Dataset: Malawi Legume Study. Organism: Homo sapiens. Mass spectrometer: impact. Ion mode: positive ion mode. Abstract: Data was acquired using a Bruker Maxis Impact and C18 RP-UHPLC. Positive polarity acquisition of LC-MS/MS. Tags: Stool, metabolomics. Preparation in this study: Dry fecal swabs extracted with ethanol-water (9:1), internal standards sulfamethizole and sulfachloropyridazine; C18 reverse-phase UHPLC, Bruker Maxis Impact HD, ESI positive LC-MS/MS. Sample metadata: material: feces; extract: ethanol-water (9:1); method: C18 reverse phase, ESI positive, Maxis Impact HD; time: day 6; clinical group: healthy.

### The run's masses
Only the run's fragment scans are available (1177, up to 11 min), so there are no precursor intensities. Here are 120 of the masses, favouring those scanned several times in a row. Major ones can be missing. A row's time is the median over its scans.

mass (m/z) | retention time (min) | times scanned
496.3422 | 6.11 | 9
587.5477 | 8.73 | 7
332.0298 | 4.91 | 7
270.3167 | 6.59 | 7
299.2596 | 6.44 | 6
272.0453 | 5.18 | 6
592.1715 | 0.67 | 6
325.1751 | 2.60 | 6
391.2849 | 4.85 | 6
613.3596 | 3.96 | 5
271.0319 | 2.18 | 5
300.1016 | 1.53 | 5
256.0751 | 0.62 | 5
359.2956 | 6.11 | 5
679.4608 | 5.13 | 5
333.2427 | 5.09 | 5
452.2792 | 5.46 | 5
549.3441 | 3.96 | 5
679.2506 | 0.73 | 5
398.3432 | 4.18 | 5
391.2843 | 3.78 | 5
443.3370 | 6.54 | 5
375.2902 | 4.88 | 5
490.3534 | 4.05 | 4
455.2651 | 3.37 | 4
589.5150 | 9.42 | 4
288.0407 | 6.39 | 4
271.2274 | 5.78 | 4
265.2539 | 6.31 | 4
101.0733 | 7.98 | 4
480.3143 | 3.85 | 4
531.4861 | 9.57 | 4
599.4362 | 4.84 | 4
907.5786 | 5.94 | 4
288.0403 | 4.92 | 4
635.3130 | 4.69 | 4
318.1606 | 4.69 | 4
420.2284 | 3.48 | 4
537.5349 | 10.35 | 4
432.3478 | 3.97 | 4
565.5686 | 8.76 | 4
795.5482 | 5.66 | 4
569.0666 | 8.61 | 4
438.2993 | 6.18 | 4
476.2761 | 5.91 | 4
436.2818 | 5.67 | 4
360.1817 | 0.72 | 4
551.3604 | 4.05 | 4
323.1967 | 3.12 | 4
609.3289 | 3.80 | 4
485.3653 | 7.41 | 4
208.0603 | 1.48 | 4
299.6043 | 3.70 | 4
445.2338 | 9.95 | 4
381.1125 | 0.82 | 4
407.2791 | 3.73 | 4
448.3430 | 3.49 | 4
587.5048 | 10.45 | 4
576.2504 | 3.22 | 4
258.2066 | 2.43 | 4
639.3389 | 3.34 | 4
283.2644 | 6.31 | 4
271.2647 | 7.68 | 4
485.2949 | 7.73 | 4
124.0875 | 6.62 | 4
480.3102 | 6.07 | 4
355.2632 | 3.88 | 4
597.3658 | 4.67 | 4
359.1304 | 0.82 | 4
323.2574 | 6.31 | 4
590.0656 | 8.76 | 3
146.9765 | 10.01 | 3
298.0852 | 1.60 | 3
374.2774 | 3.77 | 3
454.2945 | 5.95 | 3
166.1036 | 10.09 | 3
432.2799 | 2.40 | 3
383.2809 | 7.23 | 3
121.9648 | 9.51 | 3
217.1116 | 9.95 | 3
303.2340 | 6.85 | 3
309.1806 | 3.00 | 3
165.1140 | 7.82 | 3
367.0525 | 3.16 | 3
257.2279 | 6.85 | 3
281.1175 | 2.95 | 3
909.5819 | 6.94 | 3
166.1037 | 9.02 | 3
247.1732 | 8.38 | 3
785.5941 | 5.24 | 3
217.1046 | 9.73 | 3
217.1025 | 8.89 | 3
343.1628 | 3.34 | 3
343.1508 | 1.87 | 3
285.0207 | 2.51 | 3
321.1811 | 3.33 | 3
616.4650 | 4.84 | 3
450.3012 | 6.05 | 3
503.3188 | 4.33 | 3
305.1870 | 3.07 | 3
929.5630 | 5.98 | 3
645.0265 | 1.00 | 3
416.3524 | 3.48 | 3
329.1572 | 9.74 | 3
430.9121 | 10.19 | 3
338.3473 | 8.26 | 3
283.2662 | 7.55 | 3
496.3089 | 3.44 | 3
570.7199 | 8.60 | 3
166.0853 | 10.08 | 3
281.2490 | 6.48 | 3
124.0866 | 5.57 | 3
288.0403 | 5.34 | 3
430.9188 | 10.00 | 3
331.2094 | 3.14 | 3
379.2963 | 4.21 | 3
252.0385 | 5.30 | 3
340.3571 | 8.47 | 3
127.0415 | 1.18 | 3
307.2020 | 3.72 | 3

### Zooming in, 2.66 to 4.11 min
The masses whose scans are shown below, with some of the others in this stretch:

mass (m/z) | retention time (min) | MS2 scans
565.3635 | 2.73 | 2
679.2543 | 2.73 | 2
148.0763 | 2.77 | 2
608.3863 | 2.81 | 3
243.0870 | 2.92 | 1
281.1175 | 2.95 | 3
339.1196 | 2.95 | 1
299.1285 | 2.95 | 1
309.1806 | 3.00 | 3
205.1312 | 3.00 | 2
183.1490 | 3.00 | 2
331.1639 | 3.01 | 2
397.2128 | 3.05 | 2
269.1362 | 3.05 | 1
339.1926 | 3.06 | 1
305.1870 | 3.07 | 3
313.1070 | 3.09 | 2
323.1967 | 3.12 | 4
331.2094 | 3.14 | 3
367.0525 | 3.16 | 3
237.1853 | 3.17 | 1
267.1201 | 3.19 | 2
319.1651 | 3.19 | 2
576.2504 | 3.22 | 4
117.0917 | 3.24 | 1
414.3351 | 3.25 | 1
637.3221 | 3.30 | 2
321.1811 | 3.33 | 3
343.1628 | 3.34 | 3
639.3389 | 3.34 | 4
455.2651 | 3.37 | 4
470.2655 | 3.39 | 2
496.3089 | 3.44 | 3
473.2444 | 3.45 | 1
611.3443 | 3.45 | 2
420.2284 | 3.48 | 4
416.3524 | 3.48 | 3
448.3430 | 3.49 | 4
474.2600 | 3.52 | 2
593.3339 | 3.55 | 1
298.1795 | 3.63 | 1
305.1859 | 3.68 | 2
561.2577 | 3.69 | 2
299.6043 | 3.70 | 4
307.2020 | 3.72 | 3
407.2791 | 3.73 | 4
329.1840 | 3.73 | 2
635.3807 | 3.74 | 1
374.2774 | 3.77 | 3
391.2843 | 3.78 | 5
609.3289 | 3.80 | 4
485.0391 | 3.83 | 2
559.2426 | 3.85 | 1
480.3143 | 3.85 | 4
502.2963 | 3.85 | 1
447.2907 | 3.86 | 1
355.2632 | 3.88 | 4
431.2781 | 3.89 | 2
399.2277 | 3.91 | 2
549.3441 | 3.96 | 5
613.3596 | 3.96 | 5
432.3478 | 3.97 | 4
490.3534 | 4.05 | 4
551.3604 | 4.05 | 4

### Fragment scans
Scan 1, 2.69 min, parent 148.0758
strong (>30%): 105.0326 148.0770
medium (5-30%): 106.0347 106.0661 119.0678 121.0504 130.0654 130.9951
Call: Assigned product ions: 106.0661 C7H8N+, 105.0326 C7H5O+. Ion C9H10NO+, likely [M+H]+ of C9H9NO; structure open.
Ranked candidates for C9H9NO [M+H]+: 2-phenyl-4,5-dihydro-1,3-oxazole, c1ccc(C2=NCCO2)cc1: 0.20; 5-phenyl-2,3-dihydro-1,2-oxazole, C1=C(c2ccccc2)ONC1: 0.06; something else: 0.74

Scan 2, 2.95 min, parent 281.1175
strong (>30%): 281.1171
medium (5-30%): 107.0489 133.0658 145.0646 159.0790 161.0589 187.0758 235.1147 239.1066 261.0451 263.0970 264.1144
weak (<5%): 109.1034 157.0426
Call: Ion formula C18H17O3+; adduct and structure open.
Ranked candidates for C18H16O3 [M+H]+: 1-(2-hydroxyphenyl)-5-(4-methoxyphenyl)penta-1,4-dien-3-one, COc1ccc(C=CC(=O)C=Cc2ccccc2O)cc1: 0.10; 1-(2-hydroxyphenyl)-5-(2-methoxyphenyl)penta-1,4-dien-3-one, COc1ccccc1C=CC(=O)C=Cc1ccccc1O: 0.03; something else: 0.87

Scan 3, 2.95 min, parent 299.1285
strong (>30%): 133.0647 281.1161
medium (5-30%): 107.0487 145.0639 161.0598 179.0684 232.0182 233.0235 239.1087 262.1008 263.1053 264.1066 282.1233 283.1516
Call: Precursor loses C2H4O2 to 239.1087. Peaks explained: 281.1161 C18H17O3+, 263.1053 C18H15O2+, 145.0639 C10H9O+, 133.0647 C9H9O+. Tentatively Enterolactone, O=C1OCC(Cc2cccc(O)c2)C1Cc1cccc(O)c1 (C18H18O4, [M+H]+).
Ranked candidates for C18H18O4 [M+H]+: Enterolactone, O=C1OCC(Cc2cccc(O)c2)C1Cc1cccc(O)c1: 0.55; O=C(O)CCc1ccc2c(c1)CCC(c1ccc(O)cc1)O2 (in silico): 0.03; something else: 0.42

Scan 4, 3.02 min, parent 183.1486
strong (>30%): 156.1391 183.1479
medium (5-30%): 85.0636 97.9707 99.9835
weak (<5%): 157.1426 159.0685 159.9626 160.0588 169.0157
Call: Ion C10H19N2O+, likely [M+H]+ of C10H18N2O; structure open.
Ranked candidates for C10H18N2O [M+H]+: 2-methyl-2-(oxolan-2-ylmethylamino)butanenitrile, CCC(C)(C#N)NCC1CCCO1: 0.04; 2-(oxolan-2-ylmethylamino)pentanenitrile, CCCC(C#N)NCC1CCCO1: 0.03; CN(CC1CCCO1)C(C)(C)C#N: 0.03; something else: 0.90

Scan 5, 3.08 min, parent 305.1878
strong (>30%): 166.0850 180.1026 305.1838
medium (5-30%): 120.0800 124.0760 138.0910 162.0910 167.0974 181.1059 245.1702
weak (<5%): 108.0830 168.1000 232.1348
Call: Assigned product ions: 180.1026 C10H14NO2+, 166.0850 C9H12NO2+, 138.0910 C8H12NO+, 124.0760 C7H10NO+. Ion formula C17H25N2O3+; adduct and structure open.

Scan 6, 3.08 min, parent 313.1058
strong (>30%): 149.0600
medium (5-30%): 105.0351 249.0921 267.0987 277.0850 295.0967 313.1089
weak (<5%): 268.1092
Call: Ion C18H17O5+, likely [M+H]+ of C18H16O5; structure open.

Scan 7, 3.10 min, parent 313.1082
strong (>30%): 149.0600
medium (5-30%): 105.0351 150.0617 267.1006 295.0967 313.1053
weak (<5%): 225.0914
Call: Ion C18H17O5+, likely [M+H]+ of C18H16O5; structure open.

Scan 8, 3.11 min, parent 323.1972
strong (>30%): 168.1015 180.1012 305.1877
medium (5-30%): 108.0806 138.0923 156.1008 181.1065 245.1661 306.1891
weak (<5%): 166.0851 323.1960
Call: Ion formula probably C17H27N2O4+.

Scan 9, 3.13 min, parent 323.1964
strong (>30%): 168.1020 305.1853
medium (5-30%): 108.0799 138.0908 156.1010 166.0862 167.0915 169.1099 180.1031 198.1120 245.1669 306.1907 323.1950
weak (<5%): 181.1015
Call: Fragment formulas: 305.1853 C17H25N2O3+, 168.1020 C9H14NO2+. Ion formula probably C17H27N2O4+.

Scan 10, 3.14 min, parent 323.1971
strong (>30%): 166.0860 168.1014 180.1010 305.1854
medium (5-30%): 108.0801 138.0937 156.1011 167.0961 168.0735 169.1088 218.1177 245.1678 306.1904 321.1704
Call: Ion formula probably C17H27N2O4+.

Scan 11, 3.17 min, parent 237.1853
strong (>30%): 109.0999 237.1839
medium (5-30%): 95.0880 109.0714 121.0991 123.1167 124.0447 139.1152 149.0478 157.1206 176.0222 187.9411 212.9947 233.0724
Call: Assigned ions: 123.1167 C9H15+, 109.0999 C8H13+. Ion formula C15H25O2+; adduct and structure open.

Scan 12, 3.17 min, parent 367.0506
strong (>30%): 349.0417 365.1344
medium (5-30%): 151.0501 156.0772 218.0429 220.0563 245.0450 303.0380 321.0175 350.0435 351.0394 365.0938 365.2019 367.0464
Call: Precursor loses H2O to 349.0417. Peaks explained: 349.0417 C14H7F6N2O2+, 303.0380 C12H7F4N2O3+. Ion formula probably C14H9F6N2O3+. Much of the strong signal is not assigned to this ion.

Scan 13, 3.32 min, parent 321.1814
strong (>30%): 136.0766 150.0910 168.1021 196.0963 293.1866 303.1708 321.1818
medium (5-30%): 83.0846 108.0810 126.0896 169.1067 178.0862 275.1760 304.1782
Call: Assigned product ions: 303.1708 C17H23N2O3+, 293.1866 C16H25N2O3+, 196.0963 C10H14NO3+, 168.1021 C9H14NO2+, 150.0910 C9H12NO+, 136.0766 C8H10NO+. Ion formula C17H25N2O4+; adduct and structure open.

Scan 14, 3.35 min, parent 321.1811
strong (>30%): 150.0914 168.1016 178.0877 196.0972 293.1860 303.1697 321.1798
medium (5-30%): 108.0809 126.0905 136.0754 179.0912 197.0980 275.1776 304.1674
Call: Fragments: 303.1697 C17H23N2O3+, 196.0972 C10H14NO3+, 168.1016 C9H14NO2+. Ion formula C17H25N2O4+; adduct and structure open.

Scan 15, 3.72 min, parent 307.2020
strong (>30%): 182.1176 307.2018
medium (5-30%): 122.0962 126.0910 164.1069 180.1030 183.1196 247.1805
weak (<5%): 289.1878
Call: Ion formula probably C17H27N2O3+.

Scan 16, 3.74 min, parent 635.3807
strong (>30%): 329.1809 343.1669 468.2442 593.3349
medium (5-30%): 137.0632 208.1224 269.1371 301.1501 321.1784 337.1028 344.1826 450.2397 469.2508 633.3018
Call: Precursor loses C3H6 to 593.3349. No confident formula. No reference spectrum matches.

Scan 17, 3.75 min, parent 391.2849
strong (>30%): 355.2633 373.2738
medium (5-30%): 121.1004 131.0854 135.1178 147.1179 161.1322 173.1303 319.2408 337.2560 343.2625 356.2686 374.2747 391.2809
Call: Fragment formulas: 373.2738 C24H37O3+, 355.2633 C24H35O2+, 343.2625 C23H35O2+, 121.1004 C9H13+. Ion formula C24H39O4+; adduct and structure open. Class: Steroids and steroid derivatives.

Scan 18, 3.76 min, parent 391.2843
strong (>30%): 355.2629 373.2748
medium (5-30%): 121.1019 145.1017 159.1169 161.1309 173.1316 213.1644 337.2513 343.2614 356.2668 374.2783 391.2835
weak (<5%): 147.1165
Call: Ion formula C24H39O4+; adduct and structure open. Class: Steroids and steroid derivatives.

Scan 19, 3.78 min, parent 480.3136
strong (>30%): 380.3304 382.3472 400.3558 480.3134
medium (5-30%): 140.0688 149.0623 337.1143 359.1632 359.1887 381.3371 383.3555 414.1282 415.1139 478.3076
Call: Precursor loses SO3 to 400.3558. Ion formula probably C27H46NO4S+. This scan alone may not settle the call.

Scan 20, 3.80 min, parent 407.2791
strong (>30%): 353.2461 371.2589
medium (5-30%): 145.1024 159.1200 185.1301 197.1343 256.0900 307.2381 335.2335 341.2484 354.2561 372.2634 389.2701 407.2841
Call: Ion formula C24H39O5+; adduct and structure open. Class: Steroids and steroid derivatives.

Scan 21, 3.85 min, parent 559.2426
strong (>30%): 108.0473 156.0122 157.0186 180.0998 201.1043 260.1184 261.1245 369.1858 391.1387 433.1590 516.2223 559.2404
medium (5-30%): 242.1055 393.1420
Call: No confident formula. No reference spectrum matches.

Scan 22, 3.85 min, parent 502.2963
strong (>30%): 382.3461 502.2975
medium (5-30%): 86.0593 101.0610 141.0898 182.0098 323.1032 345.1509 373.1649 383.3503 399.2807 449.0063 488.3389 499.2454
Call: Ion formula probably C27H45NNaO4S+. This ion alone may not settle the call.

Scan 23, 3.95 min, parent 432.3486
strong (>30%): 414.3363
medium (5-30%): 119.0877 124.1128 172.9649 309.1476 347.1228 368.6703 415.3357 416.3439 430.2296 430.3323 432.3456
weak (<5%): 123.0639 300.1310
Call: Ion formula C27H46NO3+; adduct and structure open.

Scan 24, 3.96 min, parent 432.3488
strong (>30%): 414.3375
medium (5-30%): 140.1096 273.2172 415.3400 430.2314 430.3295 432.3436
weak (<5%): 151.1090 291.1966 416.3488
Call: Assigned ions: 414.3375 C27H44NO2+, 291.1966 C18H27O3+. Ion formula C27H46NO3+; adduct and structure open.

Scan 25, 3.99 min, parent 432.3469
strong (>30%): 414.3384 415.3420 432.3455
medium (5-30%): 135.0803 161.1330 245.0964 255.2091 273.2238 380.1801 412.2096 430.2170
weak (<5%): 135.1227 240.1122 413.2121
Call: Ion formula C27H46NO3+; adduct and structure open.

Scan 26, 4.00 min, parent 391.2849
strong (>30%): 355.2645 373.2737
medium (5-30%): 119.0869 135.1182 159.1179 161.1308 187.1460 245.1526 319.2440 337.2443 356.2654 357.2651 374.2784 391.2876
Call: Ion formula C24H39O4+; adduct and structure open. Class: Steroids and steroid derivatives.

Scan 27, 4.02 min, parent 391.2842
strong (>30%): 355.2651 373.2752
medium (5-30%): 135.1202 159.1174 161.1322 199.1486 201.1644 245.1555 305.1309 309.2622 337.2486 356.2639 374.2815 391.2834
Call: Ion formula C24H39O4+; adduct and structure open. Class: Steroids and steroid derivatives.

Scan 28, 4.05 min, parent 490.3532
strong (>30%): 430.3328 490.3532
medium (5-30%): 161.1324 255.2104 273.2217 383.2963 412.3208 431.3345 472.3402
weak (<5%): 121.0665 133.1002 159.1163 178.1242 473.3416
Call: Assigned product ions: 472.3402 C29H46NO4+, 430.3328 C27H44NO3+, 412.3208 C27H42NO2+, 383.2963 C26H39O2+, 273.2217 C19H29O+, 255.2104 C19H27+. Ion C29H48NO5+, likely [M+H]+ of C29H47NO5; structure open. Class: Steroids and steroid derivatives.
Ranked candidates for C29H47NO5 [M+H]+: CC(=O)OC1CC(CO)CNC12OC1CC3C4CCC5CC(O)CCC5(C)C4CCC3(C)C1C2C (in silico): 0.15; CC(=O)OC1CCC2(C)C(CCC3C2CCC2(C)C3CC3OC4(NCC(CO)CC4O)C(C)C32)C1 (in silico): 0.03; something else: 0.82

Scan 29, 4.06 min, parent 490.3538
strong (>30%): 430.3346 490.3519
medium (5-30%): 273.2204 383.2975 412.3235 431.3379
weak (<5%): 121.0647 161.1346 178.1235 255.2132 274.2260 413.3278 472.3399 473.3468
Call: Ion C29H48NO5+, likely [M+H]+ of C29H47NO5; structure open. Class: Steroids and steroid derivatives.
Ranked candidates for C29H47NO5 [M+H]+: CC(=O)OC1CC(CO)CNC12OC1CC3C4CCC5CC(O)CCC5(C)C4CCC3(C)C1C2C (in silico): 0.15; CC(=O)OC1CCC2(C)C(CCC3C2CCC2(C)C3CC3OC4(NCC(CO)CC4O)C(C)C32)C1 (in silico): 0.03; something else: 0.82

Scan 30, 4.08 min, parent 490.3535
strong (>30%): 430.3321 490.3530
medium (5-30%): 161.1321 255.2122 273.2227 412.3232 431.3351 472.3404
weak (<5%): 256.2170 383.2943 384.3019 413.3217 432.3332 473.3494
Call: Fragment formulas: 472.3404 C29H46NO4+, 430.3321 C27H44NO3+, 412.3232 C27H42NO2+, 273.2227 C19H29O+, 255.2122 C19H27+, 161.1321 C12H17+. Ion C29H48NO5+, likely [M+H]+ of C29H47NO5; structure open. Class: Steroids and steroid derivatives.
Ranked candidates for C29H47NO5 [M+H]+: CC(=O)OC1CC(CO)CNC12OC1CC3C4CCC5CC(O)CCC5(C)C4CCC3(C)C1C2C (in silico): 0.15; CC(=O)OC1CCC2(C)C(CCC3C2CCC2(C)C3CC3OC4(NCC(CO)CC4O)C(C)C32)C1 (in silico): 0.03; something else: 0.82

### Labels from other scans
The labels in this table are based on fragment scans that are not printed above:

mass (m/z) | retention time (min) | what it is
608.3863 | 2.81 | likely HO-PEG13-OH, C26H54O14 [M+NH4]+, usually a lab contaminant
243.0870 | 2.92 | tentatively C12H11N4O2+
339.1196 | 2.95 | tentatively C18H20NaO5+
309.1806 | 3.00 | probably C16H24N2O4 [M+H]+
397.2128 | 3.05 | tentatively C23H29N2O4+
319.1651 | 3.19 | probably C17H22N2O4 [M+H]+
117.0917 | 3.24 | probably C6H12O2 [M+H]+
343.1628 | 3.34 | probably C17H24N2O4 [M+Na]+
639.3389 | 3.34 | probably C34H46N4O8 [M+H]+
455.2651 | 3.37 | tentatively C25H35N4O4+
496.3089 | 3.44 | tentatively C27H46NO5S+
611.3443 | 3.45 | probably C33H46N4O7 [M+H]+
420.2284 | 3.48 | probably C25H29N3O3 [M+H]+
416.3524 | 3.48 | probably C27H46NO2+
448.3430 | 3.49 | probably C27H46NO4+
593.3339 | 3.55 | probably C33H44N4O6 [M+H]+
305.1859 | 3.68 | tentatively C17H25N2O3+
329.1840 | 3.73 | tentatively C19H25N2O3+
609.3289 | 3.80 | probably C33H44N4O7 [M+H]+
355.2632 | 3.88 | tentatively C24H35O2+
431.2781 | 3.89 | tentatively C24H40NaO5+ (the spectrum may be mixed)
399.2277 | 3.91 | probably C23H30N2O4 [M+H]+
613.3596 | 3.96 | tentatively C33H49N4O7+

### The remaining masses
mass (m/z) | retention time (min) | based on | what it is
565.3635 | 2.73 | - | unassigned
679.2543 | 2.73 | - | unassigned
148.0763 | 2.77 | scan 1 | probably C9H9NO [M+H]+
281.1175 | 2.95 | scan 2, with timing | probably [M+H-H2O]+ of the molecule that gives 299.1285 (tentatively Enterolactone)
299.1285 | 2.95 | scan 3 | tentatively Enterolactone, C18H18O4 [M+H]+
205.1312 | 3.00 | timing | probably [M+Na]+ of the molecule that gives 183.1490 (C10H18N2O)
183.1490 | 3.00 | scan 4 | probably C10H18N2O [M+H]+
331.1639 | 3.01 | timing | probably [M+Na]+ of the molecule that gives 309.1806 (C16H24N2O4)
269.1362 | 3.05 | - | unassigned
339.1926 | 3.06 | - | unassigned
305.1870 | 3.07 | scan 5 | C17H25N2O3+
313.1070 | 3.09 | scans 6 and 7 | probably C18H16O5 [M+H]+
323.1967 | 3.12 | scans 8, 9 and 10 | tentatively C17H27N2O4+
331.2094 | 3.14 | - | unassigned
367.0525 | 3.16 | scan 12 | tentatively C14H9F6N2O3+ (the spectrum may be mixed)
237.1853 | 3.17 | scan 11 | probably C15H25O2+
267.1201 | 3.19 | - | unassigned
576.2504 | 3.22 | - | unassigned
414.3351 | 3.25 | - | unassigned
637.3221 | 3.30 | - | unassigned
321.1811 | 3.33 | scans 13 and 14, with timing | probably [M+H]+ of the molecule that gives 343.1628 (C17H24N2O4)
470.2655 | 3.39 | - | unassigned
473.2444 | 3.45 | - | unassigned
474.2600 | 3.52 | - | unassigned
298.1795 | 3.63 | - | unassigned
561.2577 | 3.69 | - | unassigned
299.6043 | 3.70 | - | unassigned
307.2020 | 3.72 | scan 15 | tentatively C17H27N2O3+
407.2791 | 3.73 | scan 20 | C24H39O5+
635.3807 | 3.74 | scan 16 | unassigned
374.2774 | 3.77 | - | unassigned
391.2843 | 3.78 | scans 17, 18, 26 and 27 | C24H39O4+
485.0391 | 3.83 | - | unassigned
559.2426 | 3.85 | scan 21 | unassigned
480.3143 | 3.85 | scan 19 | tentatively C27H46NO4S+
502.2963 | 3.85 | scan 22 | tentatively C27H45NNaO4S+
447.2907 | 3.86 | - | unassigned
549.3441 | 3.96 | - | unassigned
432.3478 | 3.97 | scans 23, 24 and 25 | C27H46NO3+
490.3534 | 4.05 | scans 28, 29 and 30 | probably C29H47NO5 [M+H]+
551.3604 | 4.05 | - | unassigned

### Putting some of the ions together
- At 2.95 min, 2 masses probably come from one molecule, tentatively Enterolactone (C18H18O4): 299.1285 [M+H]+ and 281.1175 [M+H-H2O]+.
- At 3.00 min, 2 masses probably come from one molecule, C16H24N2O4: 309.1806 [M+H]+ and 331.1639 [M+Na]+.
- At 3.00 min, 2 masses probably come from one molecule, C10H18N2O: 183.1490 [M+H]+ and 205.1312 [M+Na]+.
- At 3.34 min, 2 masses probably come from one molecule, C17H24N2O4: 343.1628 [M+Na]+ and 321.1811 [M+H]+.